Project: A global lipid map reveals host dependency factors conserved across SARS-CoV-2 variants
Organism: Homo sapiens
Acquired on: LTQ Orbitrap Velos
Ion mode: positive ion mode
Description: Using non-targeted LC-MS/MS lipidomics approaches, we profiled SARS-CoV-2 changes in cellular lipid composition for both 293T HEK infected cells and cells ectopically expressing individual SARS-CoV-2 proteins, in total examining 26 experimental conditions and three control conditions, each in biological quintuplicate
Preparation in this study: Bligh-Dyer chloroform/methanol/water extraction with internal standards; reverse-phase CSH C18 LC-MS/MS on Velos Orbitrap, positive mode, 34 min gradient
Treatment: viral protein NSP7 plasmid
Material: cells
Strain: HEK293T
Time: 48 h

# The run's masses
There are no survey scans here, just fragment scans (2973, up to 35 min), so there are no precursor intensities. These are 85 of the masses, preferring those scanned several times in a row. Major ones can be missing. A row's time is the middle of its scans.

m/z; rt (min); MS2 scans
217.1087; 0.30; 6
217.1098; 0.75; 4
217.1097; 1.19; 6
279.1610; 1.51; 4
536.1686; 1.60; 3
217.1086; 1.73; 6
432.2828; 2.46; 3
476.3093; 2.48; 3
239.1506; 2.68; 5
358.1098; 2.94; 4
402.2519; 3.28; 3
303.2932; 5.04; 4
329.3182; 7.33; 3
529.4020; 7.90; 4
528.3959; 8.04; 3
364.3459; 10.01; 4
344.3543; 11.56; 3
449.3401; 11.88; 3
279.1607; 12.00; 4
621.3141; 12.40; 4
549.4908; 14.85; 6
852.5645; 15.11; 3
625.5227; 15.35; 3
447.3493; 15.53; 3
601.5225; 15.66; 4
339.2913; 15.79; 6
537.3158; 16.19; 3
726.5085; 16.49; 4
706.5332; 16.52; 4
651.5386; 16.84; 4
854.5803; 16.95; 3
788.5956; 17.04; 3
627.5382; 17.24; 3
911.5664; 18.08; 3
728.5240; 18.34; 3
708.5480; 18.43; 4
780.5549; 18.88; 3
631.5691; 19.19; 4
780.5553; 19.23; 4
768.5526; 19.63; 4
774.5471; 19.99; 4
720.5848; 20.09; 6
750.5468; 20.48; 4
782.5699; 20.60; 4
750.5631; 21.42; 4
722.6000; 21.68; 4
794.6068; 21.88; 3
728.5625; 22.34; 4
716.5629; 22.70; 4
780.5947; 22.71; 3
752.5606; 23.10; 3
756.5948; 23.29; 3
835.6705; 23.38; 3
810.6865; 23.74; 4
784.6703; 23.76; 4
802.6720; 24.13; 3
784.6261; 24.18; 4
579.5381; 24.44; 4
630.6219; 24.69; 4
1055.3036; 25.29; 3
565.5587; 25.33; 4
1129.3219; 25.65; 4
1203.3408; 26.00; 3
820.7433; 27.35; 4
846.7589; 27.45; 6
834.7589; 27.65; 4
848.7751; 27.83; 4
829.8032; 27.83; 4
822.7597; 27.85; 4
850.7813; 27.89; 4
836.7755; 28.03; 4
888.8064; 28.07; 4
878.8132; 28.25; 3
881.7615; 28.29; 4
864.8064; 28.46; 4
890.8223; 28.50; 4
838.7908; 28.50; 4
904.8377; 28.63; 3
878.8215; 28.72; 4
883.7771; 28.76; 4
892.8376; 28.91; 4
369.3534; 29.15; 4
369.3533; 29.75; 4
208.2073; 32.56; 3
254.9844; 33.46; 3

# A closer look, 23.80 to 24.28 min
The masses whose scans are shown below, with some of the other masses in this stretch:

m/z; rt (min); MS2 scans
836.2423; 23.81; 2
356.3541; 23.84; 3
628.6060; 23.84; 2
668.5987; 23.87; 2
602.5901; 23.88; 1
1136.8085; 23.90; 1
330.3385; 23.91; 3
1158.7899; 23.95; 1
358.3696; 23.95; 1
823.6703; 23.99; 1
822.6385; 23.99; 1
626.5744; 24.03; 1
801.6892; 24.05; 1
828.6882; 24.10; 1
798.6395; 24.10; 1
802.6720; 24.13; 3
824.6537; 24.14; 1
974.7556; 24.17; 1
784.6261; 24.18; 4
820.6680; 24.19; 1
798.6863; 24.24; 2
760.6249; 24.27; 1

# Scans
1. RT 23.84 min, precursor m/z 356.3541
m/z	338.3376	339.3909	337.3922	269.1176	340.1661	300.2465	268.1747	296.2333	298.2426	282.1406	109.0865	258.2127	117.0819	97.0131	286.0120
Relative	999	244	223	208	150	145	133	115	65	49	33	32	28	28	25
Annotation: Tentative composition C22H46NO2+. Some main peaks are unassigned, so the spectrum may be mixed.

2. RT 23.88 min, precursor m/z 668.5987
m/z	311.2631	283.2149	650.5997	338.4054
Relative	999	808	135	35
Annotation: Probably Cer 42:3;O2, C42H79NO3, as [M+Na]+. Another ion of the same compound would help confirm this. Estimated probability 0.83.
Peak formulas, by exact mass: 311.2631 C22H33N+•

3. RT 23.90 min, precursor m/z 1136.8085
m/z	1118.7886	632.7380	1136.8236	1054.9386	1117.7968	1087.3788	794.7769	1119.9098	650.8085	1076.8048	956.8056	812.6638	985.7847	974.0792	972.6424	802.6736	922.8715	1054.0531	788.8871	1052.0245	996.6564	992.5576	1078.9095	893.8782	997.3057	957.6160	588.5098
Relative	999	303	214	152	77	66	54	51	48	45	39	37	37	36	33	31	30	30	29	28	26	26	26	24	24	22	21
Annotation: Tentative composition C60H114NO18+.

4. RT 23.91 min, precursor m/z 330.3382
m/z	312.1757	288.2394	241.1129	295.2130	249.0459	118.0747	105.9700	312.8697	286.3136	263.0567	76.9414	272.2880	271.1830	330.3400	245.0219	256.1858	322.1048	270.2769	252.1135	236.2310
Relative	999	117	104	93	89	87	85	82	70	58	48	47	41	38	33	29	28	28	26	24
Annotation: Tentative composition C20H44NO2+. Some main peaks are unassigned, so the spectrum may be mixed.

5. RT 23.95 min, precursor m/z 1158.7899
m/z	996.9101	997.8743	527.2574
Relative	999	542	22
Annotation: Tentative composition C60H113NNaO18+. Another ion of the same compound would help confirm this.

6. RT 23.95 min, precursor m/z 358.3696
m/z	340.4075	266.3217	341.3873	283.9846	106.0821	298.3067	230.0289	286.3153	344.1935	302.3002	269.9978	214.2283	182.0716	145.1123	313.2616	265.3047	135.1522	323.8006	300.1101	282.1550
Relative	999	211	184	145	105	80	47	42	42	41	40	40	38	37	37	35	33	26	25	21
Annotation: Tentative composition C22H48NO2+.

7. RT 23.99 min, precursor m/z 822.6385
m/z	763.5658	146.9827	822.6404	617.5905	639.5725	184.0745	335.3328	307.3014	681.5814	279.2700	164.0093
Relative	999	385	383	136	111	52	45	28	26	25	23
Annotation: Likely formula C46H90NO7P ([M+Na]+, ion C46H90NNaO7P+). Estimated probability 0.74. Class: Glycerophospholipids.
Peak formulas, by exact mass: 822.6404 C46H90NNaO7P+ (precursor); 763.5658 C43H81NaO7P+ loss of C3H9N; 639.5725 C41H76NaO3+; 617.5905 C41H77O3+; 335.3328 C23H43O+; 146.9827 C2H5NaO4P+

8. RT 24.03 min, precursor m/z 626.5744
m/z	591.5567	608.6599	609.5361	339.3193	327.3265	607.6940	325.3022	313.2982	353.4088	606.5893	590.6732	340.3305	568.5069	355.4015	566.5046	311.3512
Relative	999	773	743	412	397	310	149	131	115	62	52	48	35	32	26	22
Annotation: Tentative composition C38H76NO5+.

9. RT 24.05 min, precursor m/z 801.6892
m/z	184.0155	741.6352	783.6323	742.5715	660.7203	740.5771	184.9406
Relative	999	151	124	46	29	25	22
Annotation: Ion formula C46H94N2O6P+; adduct and structure open. A better scan would help confirm this.

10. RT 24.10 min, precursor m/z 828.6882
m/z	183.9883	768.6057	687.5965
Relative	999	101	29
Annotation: Tentative composition C48H95NO7P+. A better scan would help confirm this.

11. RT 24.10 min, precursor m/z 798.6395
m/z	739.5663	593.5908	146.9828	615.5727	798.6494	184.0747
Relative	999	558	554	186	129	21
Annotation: Probably PC O-36:0, C44H90NO7P, as [M+Na]+. Estimated probability 0.76.
Peak formulas, by exact mass: 739.5663 C41H81NaO7P+ loss of C3H9N; 593.5908 C39H77O3+; 146.9828 C2H5NaO4P+

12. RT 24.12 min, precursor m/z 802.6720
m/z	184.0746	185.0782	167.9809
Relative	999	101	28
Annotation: [M+H]+ of PC O-38:1, C46H92NO7P (rule-based lipid annotation).
Peak formulas, by exact mass: 184.0746 C5H15NO4P+

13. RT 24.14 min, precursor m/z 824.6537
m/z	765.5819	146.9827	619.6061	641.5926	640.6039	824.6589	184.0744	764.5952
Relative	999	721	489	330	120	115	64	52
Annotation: Elutes with scan 12, and together they fit one molecule, C46H92NO7P, as [M+H]+ there and [M+Na]+ here. The ion is then C46H92NNaO7P+.
Peak formulas, by exact mass: 824.6589 C46H92NNaO7P+ (precursor); 765.5819 C43H83NaO7P+ loss of C3H9N; 764.5952 C43H84NNaO6P+ loss of C3H8O; 641.5926 C43H77O3+; 640.6039 C41H79NNaO2+; 619.6061 C41H79O3+; 146.9827 C2H5NaO4P+

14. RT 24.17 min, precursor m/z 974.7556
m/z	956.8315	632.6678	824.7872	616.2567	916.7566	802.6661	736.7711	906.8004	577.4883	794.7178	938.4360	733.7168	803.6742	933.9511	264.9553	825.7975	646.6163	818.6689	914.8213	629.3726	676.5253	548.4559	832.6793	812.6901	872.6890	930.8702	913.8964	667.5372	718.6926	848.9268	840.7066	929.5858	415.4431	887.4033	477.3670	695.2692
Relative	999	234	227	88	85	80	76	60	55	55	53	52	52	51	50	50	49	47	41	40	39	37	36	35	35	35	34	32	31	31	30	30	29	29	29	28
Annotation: Tentative composition C54H104NO13+. A better scan would help confirm this.

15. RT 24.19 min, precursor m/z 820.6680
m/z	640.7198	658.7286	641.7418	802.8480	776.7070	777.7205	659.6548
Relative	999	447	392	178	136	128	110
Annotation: Tentative composition C47H91NNaO8+. Another ion of the same compound would help confirm this.

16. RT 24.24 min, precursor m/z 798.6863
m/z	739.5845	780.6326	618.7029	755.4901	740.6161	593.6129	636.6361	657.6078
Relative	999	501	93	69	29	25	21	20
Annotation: Tentative composition C47H92NO8+. A better scan would help confirm this. Some main peaks are unassigned, so the spectrum may be mixed.

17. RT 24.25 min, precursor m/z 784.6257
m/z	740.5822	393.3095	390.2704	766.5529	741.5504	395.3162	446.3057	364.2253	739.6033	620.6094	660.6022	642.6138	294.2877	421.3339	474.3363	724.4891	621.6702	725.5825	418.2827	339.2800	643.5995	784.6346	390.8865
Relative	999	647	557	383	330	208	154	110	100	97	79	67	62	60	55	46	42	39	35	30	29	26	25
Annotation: Tentative composition C45H87NO7P+. A better scan would help confirm this. Some main peaks are unassigned, so the spectrum may be mixed.

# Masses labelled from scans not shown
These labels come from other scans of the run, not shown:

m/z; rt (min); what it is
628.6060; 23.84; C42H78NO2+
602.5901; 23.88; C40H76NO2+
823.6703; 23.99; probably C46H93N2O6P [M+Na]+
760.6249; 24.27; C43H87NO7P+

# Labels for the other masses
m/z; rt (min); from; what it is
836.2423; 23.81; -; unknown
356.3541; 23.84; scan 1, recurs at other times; tentatively C22H46NO2+ (the spectrum may be mixed) (perhaps background, or a peak's tail)
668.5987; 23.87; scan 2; likely Cer 42:3;O2, C42H79NO3 [M+Na]+
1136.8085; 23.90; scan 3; tentatively C60H114NO18+
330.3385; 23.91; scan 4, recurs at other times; tentatively C20H44NO2+ (the spectrum may be mixed) (perhaps background, or a peak's tail)
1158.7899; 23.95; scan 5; tentatively C60H113NNaO18+
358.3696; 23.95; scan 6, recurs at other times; tentatively C22H48NO2+ (perhaps background, or a peak's tail)
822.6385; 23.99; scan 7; probably C46H90NO7P [M+Na]+
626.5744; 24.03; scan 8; tentatively C38H76NO5+
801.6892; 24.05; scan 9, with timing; probably [M+H]+ of the molecule that gives 823.6703 (C46H93N2O6P)
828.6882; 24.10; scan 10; tentatively C48H95NO7P+
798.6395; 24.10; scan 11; likely PC O-36:0, C44H90NO7P [M+Na]+
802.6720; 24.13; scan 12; PC O-38:1, C46H92NO7P [M+H]+
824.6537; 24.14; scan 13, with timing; probably [M+Na]+ of the molecule that gives 802.6720 (PC O-38:1)
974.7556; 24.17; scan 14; tentatively C54H104NO13+
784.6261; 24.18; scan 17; tentatively C45H87NO7P+ (the spectrum may be mixed)
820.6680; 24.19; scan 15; tentatively C47H91NNaO8+
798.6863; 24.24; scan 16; tentatively C47H92NO8+ (the spectrum may be mixed)

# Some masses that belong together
- At 23.99 min, 2 masses probably come from one molecule, C46H93N2O6P: 823.6703 [M+Na]+ and 801.6892 [M+H]+.
- At 24.13 min, 2 masses probably come from one molecule, PC O-38:1 (C46H92NO7P): 802.6720 [M+H]+ and 824.6537 [M+Na]+.